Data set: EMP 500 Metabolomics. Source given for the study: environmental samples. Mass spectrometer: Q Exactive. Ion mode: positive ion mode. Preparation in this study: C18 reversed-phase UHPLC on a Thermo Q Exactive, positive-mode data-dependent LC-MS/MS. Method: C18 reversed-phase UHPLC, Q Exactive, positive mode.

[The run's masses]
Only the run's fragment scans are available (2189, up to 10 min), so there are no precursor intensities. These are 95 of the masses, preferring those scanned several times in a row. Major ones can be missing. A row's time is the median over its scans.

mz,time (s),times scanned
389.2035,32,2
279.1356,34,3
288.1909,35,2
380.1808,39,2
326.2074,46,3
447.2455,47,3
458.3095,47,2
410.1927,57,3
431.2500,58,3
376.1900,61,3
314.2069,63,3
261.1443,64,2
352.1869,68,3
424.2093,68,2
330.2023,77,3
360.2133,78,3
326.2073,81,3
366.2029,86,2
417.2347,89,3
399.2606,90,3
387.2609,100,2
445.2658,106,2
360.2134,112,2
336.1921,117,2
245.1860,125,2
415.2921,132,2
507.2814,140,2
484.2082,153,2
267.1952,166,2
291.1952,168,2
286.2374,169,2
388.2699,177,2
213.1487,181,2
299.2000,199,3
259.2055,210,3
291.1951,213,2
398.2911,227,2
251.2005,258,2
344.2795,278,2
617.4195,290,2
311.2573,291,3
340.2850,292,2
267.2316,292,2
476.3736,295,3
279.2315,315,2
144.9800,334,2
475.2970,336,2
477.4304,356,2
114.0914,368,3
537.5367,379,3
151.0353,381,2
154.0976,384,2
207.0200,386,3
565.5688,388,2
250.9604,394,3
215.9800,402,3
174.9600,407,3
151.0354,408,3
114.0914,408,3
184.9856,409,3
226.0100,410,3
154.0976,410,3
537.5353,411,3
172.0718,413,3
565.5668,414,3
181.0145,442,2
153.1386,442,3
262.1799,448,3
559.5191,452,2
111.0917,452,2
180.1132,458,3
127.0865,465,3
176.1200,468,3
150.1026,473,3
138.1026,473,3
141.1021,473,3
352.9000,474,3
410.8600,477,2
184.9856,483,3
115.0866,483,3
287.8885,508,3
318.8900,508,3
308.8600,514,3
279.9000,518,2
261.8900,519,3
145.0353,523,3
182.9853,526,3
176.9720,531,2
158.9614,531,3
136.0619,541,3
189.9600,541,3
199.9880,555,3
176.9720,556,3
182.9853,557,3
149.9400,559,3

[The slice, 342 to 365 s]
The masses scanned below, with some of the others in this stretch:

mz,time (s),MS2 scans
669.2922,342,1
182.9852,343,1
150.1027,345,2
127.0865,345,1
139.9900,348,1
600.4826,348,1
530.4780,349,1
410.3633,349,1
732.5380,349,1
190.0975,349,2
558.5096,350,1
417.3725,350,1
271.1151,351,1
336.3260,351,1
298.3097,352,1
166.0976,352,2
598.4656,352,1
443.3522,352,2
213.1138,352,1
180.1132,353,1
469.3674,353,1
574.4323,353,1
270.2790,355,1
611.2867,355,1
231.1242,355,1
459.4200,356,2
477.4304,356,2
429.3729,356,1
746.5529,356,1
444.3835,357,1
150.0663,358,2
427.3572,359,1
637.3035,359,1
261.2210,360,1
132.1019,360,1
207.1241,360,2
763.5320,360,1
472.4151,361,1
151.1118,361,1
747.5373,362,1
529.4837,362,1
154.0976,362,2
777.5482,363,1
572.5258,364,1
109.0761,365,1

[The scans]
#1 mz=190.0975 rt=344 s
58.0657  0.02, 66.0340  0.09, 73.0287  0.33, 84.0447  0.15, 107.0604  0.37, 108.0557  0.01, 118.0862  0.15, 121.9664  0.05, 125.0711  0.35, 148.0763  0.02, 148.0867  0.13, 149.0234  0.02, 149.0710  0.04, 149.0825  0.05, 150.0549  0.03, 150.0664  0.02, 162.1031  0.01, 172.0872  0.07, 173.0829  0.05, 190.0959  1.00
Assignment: Precursor loses H2O to 172.0872, C2H2O to 148.0867. Fragments with one fitting formula: 148.0867 C8H10N3+, 107.0604 C6H7N2+, 84.0447 C4H6NO+, 66.0340 C4H4N+, 58.0657 C3H8N+. Commonly read as 84.0447 (glutamate or glutamine fragment), though other structures fit. Formula: undetermined. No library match.

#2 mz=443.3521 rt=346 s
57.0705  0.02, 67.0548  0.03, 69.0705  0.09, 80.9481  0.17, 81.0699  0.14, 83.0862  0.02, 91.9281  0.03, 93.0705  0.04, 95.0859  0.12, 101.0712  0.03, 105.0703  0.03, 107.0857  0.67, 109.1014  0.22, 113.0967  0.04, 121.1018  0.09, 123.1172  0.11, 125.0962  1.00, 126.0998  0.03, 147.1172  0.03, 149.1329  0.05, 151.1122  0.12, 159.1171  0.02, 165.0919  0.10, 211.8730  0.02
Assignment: Composition C29H47O3+; not identified further.
Peak assignments: 165.0919 C10H13O2+ | 151.1122 C10H15O+ | 149.1329 C11H17+ | 125.0962 C8H13O+ | 123.1172 C9H15+ | 121.1018 C9H13+ | 113.0967 C7H13O+ | 109.1014 C8H13+ | 107.0857 C8H11+ | 95.0859 C7H11+ | 81.0699 C6H9+ | 69.0705 C5H9+

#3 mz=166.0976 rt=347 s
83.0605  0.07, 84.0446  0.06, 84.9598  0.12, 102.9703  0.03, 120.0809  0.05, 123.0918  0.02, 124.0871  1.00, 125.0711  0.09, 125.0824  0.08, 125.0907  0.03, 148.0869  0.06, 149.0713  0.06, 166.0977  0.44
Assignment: Likely formula C8H11N3O ([M+H]+, ion C8H12N3O+).
Peak assignments: 166.0977 precursor | 149.0713 C8H9N2O+ | 148.0869 C8H10N3+ | 125.0711 C6H9N2O+ | 124.0871 C6H10N3+ | 84.0446 C4H6NO+ | 83.0605 C4H7N2+
Chance of each structure for C8H11N3O [M+H]+: N-(2,5-dimethylpyrimidin-4-yl)acetamide, CC(=O)Nc1nc(C)ncc1C (in silico): 0.09 | CC(=O)Nc1cnc(C)nc1C (in silico): 0.04 | CC(=O)Nc1nc(C)cnc1C (in silico): 0.04 | none of these: 0.83

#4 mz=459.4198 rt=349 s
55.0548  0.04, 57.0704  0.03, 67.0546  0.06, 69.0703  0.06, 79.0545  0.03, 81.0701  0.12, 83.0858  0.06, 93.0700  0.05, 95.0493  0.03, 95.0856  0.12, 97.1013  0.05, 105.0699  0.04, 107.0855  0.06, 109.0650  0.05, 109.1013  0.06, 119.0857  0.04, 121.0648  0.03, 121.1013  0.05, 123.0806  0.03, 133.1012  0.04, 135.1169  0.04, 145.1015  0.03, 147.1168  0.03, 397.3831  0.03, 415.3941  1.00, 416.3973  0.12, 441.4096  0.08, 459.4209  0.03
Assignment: Ion formula probably C31H55O2+.
Peak assignments: 459.4209 precursor | 441.4096 C31H53O+ | 415.3941 C29H51O+ | 121.1013 C9H13+ | 109.1013 C8H13+ | 109.0650 C7H9O+ | 107.0855 C8H11+ | 105.0699 C8H9+ | 97.1013 C7H13+ | 95.0856 C7H11+ | 93.0700 C7H9+ | 83.0858 C6H11+ | 81.0701 C6H9+ | 69.0703 C5H9+ | 67.0546 C5H7+

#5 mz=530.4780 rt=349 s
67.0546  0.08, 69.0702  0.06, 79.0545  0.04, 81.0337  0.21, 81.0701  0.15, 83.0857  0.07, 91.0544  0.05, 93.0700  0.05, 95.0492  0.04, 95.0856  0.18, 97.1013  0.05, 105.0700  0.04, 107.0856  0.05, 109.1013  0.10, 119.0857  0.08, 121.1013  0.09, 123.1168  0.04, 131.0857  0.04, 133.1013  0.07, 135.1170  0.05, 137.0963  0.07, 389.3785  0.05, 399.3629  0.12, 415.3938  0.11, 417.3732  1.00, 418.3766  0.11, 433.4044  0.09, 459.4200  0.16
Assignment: Likely formula C31H60O5 ([M+NH4]+, ion C31H64NO5+).
Peak assignments: 459.4200 C31H55O2+ | 433.4044 C29H53O2+ | 417.3732 C28H49O2+ | 415.3938 C29H51O+ | 399.3629 C28H47O+ | 137.0963 C9H13O+ | 135.1170 C10H15+ | 133.1013 C10H13+ | 131.0857 C10H11+ | 121.1013 C9H13+ | 119.0857 C9H11+ | 109.1013 C8H13+ | 107.0856 C8H11+ | 105.0700 C8H9+ | 97.1013 C7H13+ | 95.0856 C7H11+ | 95.0492 C6H7O+ | 93.0700 C7H9+ | 91.0544 C7H7+ | 83.0857 C6H11+ | 81.0701 C6H9+ | 81.0337 C5H5O+ | 69.0702 C5H9+ | 67.0546 C5H7+

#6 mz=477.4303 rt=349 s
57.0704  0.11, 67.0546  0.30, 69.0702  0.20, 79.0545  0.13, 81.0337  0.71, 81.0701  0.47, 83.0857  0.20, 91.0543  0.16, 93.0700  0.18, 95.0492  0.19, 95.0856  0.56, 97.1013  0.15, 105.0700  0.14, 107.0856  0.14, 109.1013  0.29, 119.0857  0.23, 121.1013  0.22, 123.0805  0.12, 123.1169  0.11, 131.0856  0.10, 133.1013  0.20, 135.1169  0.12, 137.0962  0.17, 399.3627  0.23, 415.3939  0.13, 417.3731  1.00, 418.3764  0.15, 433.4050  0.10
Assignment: Likely formula C31H56O3 ([M+H]+, ion C31H57O3+).
Peak assignments: 433.4050 C29H53O2+ | 417.3731 C28H49O2+ | 415.3939 C29H51O+ | 399.3627 C28H47O+ | 137.0962 C9H13O+ | 135.1169 C10H15+ | 133.1013 C10H13+ | 131.0856 C10H11+ | 123.1169 C9H15+ | 123.0805 C8H11O+ | 121.1013 C9H13+ | 119.0857 C9H11+ | 109.1013 C8H13+ | 107.0856 C8H11+ | 105.0700 C8H9+ | 97.1013 C7H13+ | 95.0856 C7H11+ | 95.0492 C6H7O+ | 93.0700 C7H9+ | 91.0543 C7H7+ | 83.0857 C6H11+ | 81.0701 C6H9+ | 81.0337 C5H5O+ | 79.0545 C6H7+ | 69.0702 C5H9+ | 67.0546 C5H7+ | 57.0704 C4H9+

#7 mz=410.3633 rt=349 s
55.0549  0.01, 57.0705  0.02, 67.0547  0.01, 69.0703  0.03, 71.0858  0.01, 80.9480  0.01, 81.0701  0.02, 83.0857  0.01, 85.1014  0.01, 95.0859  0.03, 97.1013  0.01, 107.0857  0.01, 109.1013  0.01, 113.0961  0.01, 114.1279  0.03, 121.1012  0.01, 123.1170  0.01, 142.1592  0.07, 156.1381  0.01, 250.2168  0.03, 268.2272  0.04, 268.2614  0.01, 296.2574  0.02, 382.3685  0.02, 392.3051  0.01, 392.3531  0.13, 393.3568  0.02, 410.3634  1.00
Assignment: Likely formula C25H47NO3 ([M+H]+, ion C25H48NO3+).
Peak assignments: 410.3634 precursor | 392.3531 C25H46NO2+ | 382.3685 C24H48NO2+ | 296.2574 C18H34NO2+ | 268.2272 C16H30NO2+ | 250.2168 C16H28NO+ | 156.1381 C9H18NO+ | 142.1592 C9H20N+ | 123.1170 C9H15+ | 121.1012 C9H13+ | 114.1279 C7H16N+ | 113.0961 C7H13O+ | 109.1013 C8H13+ | 107.0857 C8H11+ | 97.1013 C7H13+ | 95.0859 C7H11+ | 85.1014 C6H13+ | 83.0857 C6H11+ | 81.0701 C6H9+ | 71.0858 C5H11+ | 69.0703 C5H9+ | 67.0547 C5H7+ | 57.0705 C4H9+ | 55.0549 C4H7+

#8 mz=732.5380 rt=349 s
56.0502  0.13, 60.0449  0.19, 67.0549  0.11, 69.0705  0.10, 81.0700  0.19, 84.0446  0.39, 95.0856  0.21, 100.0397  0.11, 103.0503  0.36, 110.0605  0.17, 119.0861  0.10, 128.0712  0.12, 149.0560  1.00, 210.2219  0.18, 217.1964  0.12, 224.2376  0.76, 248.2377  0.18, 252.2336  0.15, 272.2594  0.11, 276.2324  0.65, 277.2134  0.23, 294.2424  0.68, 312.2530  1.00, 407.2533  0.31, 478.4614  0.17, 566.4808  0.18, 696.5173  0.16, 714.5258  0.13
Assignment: Precursor loses H2O to 714.5258, 2 H2O to 696.5173. Fragments with one fitting formula: 128.0712 C6H10NO2+, 119.0861 C9H11+, 110.0605 C6H8NO+, 103.0503 C3H7N2O2+, 100.0397 C4H6NO2+, 95.0856 C7H11+, 84.0446 C4H6NO+, 81.0700 C6H9+, 69.0705 C5H9+, 67.0549 C5H7+, 60.0449 C2H6NO+, 56.0502 C3H6N+. Commonly read as 84.0446 (glutamate or glutamine fragment), though other structures fit. Formula: undetermined. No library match.

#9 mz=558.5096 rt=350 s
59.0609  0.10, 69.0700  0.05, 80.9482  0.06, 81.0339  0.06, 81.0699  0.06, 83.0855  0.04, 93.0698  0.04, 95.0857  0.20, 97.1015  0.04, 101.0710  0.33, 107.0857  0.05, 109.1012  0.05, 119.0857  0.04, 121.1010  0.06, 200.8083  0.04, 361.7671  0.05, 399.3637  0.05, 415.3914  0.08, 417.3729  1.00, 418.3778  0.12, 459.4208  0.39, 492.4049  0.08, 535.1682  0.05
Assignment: Fragments with one fitting formula: 121.1010 C9H13+, 107.0857 C8H11+, 101.0710 C4H9N2O+, 95.0857 C7H11+, 81.0699 C6H9+, 81.0339 C5H5O+, 59.0609 C2H7N2+. Formula: undetermined. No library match.

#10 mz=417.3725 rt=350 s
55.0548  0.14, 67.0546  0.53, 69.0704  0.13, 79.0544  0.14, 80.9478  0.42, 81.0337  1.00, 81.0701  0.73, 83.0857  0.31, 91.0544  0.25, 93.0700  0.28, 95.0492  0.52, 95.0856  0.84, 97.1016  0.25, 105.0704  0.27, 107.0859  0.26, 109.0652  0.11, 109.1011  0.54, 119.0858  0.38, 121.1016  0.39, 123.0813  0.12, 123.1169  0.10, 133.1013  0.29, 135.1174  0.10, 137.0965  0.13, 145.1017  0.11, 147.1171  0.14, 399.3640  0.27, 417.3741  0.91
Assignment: Ion formula probably C28H49O2+.
Peak assignments: 417.3741 precursor | 399.3640 C28H47O+ | 147.1171 C11H15+ | 145.1017 C11H13+ | 137.0965 C9H13O+ | 135.1174 C10H15+ | 133.1013 C10H13+ | 123.1169 C9H15+ | 123.0813 C8H11O+ | 121.1016 C9H13+ | 119.0858 C9H11+ | 109.1011 C8H13+ | 109.0652 C7H9O+ | 107.0859 C8H11+ | 105.0704 C8H9+ | 97.1016 C7H13+ | 95.0856 C7H11+ | 95.0492 C6H7O+ | 93.0700 C7H9+ | 91.0544 C7H7+ | 83.0857 C6H11+ | 81.0701 C6H9+ | 81.0337 C5H5O+ | 79.0544 C6H7+ | 69.0704 C5H9+ | 67.0546 C5H7+ | 55.0548 C4H7+

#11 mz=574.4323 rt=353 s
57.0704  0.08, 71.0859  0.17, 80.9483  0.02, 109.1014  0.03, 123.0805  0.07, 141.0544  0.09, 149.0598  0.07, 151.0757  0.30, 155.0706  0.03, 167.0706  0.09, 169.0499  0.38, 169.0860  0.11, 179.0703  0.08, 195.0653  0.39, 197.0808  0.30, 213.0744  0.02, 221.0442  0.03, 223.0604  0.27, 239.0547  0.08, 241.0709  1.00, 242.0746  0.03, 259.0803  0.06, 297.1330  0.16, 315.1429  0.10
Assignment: Likely formula C31H56O8 ([M+NH4]+, ion C31H60NO8+).
Peak assignments: 315.1429 C15H23O7+ | 297.1330 C15H21O6+ | 259.0803 C11H15O7+ | 241.0709 C11H13O6+ | 239.0547 C11H11O6+ | 223.0604 C11H11O5+ | 197.0808 C10H13O4+ | 195.0653 C10H11O4+ | 179.0703 C10H11O3+ | 169.0860 C9H13O3+ | 169.0499 C8H9O4+ | 167.0706 C9H11O3+ | 151.0757 C9H11O2+ | 149.0598 C9H9O2+ | 141.0544 C7H9O3+ | 123.0805 C8H11O+ | 71.0859 C5H11+ | 57.0704 C4H9+

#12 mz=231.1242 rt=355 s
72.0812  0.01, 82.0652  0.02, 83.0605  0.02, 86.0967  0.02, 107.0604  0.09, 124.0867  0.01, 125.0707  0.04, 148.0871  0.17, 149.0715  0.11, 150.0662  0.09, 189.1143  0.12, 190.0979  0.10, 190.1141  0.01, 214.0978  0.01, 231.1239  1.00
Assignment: Composition C12H15N4O+; not identified further.
Peak assignments: 231.1239 precursor | 214.0978 C12H12N3O+ | 190.0979 C10H12N3O+ | 189.1143 C10H13N4+ | 150.0662 C7H8N3O+ | 149.0715 C8H9N2O+ | 148.0871 C8H10N3+ | 125.0707 C6H9N2O+ | 124.0867 C6H10N3+ | 107.0604 C6H7N2+ | 83.0605 C4H7N2+ | 82.0652 C5H8N+ | 72.0812 C4H10N+

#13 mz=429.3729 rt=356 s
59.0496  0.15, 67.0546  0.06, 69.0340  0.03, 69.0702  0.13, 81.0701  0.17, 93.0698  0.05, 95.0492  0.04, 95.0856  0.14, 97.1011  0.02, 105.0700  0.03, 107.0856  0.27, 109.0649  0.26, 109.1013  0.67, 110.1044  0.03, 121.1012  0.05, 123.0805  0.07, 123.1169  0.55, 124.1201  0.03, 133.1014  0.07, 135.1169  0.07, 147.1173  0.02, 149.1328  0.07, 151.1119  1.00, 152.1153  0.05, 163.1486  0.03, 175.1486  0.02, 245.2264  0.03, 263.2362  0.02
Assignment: Composition C29H49O2+; not identified further.
Peak assignments: 151.1119 C10H15O+ | 149.1328 C11H17+ | 135.1169 C10H15+ | 133.1014 C10H13+ | 123.1169 C9H15+ | 123.0805 C8H11O+ | 121.1012 C9H13+ | 109.1013 C8H13+ | 109.0649 C7H9O+ | 107.0856 C8H11+ | 95.0856 C7H11+ | 93.0698 C7H9+ | 81.0701 C6H9+ | 69.0702 C5H9+ | 67.0546 C5H7+ | 59.0496 C3H7O+

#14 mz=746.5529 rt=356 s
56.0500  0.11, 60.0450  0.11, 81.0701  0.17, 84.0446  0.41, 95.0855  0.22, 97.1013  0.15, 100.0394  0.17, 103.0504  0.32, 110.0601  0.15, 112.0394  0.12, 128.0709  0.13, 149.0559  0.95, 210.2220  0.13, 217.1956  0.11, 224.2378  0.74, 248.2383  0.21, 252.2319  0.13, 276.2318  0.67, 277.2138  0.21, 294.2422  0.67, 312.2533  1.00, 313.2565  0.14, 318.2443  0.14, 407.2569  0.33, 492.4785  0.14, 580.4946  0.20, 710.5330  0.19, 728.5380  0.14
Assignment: Precursor loses 2 H2O to 710.5330. Fragments with one fitting formula: 112.0394 C5H6NO2+, 100.0394 C4H6NO2+, 97.1013 C7H13+, 95.0855 C7H11+, 84.0446 C4H6NO+, 81.0701 C6H9+, 60.0450 C2H6NO+, 56.0500 C3H6N+. Commonly read as 84.0446 (glutamate or glutamine fragment), though other structures fit. Formula: undetermined. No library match.

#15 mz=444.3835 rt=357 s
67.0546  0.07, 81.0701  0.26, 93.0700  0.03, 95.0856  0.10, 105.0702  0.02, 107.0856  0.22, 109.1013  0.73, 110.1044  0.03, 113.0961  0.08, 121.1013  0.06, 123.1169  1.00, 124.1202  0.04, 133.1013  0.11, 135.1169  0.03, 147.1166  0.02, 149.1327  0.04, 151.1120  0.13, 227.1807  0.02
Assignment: Composition C29H50NO2+; not identified further. Class: Prenol lipids.
Peak assignments: 151.1120 C10H15O+ | 149.1327 C11H17+ | 133.1013 C10H13+ | 123.1169 C9H15+ | 121.1013 C9H13+ | 113.0961 C7H13O+ | 109.1013 C8H13+ | 107.0856 C8H11+ | 95.0856 C7H11+ | 81.0701 C6H9+ | 67.0546 C5H7+

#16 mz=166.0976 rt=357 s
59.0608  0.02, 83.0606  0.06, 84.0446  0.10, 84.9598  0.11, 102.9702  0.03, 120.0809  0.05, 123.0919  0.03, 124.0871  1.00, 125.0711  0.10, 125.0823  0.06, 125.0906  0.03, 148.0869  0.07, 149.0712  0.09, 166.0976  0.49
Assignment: Composition C8H12N3O+; not identified further.
Peak assignments: 166.0976 precursor | 149.0712 C8H9N2O+ | 148.0869 C8H10N3+ | 125.0711 C6H9N2O+ | 124.0871 C6H10N3+ | 84.0446 C4H6NO+ | 83.0606 C4H7N2+

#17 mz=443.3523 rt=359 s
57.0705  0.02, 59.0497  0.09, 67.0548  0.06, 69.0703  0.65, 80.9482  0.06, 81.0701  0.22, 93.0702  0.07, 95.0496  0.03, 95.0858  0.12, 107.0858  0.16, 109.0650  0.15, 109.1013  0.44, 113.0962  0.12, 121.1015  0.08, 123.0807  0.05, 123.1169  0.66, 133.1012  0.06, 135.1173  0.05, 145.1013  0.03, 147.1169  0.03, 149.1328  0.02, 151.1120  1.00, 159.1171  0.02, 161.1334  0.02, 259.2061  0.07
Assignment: Composition C29H47O3+; not identified further. Class: Prenol lipids.
Peak assignments: 259.2061 C18H27O+ | 151.1120 C10H15O+ | 135.1173 C10H15+ | 133.1012 C10H13+ | 123.1169 C9H15+ | 123.0807 C8H11O+ | 121.1015 C9H13+ | 113.0962 C7H13O+ | 109.1013 C8H13+ | 109.0650 C7H9O+ | 107.0858 C8H11+ | 95.0858 C7H11+ | 93.0702 C7H9+ | 81.0701 C6H9+ | 69.0703 C5H9+ | 67.0548 C5H7+ | 59.0497 C3H7O+

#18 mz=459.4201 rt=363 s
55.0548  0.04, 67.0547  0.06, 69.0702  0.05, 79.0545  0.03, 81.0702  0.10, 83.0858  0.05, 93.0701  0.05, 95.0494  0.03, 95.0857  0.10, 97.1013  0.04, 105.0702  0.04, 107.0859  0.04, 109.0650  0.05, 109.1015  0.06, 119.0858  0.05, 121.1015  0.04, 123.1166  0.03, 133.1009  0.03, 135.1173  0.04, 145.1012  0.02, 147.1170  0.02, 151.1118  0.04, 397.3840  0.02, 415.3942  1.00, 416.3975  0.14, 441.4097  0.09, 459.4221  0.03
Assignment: This mass peaks at the same time as that of scan 6, and the two masses fit one molecule, C31H56O3, as [M+H]+ there and [M+H-H2O]+ here. So this ion is probably C31H55O2+.
Peak assignments: 459.4221 precursor | 441.4097 C31H53O+ | 415.3942 C29H51O+ | 151.1118 C10H15O+ | 121.1015 C9H13+ | 119.0858 C9H11+ | 109.1015 C8H13+ | 109.0650 C7H9O+ | 107.0859 C8H11+ | 95.0857 C7H11+ | 93.0701 C7H9+ | 83.0858 C6H11+ | 81.0702 C6H9+ | 69.0702 C5H9+ | 67.0547 C5H7+

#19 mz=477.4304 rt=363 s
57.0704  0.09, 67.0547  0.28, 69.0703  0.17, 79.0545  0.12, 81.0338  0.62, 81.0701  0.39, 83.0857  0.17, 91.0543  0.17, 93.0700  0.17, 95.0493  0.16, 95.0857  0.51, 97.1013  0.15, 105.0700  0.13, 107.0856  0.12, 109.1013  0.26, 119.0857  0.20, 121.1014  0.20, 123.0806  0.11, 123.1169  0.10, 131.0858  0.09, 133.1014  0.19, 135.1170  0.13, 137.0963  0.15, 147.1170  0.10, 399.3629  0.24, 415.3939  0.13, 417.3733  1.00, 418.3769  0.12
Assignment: Likely formula C31H56O3 ([M+H]+, ion C31H57O3+).
Peak assignments: 417.3733 C28H49O2+ | 415.3939 C29H51O+ | 399.3629 C28H47O+ | 147.1170 C11H15+ | 137.0963 C9H13O+ | 135.1170 C10H15+ | 133.1014 C10H13+ | 131.0858 C10H11+ | 123.1169 C9H15+ | 123.0806 C8H11O+ | 121.1014 C9H13+ | 119.0857 C9H11+ | 109.1013 C8H13+ | 107.0856 C8H11+ | 105.0700 C8H9+ | 97.1013 C7H13+ | 95.0857 C7H11+ | 95.0493 C6H7O+ | 93.0700 C7H9+ | 91.0543 C7H7+ | 83.0857 C6H11+ | 81.0701 C6H9+ | 81.0338 C5H5O+ | 79.0545 C6H7+ | 69.0703 C5H9+ | 67.0547 C5H7+ | 57.0704 C4H9+

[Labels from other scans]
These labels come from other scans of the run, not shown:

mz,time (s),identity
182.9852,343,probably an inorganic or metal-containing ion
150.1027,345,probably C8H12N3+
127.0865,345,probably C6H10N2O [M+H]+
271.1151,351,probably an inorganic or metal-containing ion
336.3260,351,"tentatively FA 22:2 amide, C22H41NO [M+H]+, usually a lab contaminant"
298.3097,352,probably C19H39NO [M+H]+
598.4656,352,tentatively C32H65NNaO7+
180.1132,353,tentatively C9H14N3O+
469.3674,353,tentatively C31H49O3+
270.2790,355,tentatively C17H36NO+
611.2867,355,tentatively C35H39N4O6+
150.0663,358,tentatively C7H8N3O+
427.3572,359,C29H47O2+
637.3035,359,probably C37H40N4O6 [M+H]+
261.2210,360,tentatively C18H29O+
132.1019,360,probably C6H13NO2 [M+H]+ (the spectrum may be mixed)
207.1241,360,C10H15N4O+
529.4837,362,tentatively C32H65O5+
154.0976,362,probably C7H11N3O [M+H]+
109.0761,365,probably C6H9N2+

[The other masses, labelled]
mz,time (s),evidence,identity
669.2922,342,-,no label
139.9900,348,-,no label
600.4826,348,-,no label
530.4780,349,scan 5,probably C31H60O5 [M+NH4]+
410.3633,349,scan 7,probably C25H47NO3 [M+H]+
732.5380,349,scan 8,no label
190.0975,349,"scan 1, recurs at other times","no label (perhaps background, or a peak's tail)"
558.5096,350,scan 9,no label
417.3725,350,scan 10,tentatively C28H49O2+
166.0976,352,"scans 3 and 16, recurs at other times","probably C8H11N3O [M+H]+ (perhaps background, or a peak's tail)"
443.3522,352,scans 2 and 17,C29H47O3+
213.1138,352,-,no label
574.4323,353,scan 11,probably C31H56O8 [M+NH4]+
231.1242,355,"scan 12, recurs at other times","C12H15N4O+ (perhaps background, or a peak's tail)"
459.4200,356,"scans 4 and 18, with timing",probably [M+H-H2O]+ of the molecule that gives 477.4304 (C31H56O3)
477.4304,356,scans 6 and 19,probably C31H56O3 [M+H]+
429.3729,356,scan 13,C29H49O2+
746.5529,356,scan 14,no label
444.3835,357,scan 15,C29H50NO2+
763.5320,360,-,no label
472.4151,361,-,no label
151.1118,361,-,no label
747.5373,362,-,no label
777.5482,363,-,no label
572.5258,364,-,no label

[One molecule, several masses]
- At 356 s, 2 masses probably come from one molecule, C31H56O3: 477.4304 [M+H]+ and 459.4200 [M+H-H2O]+.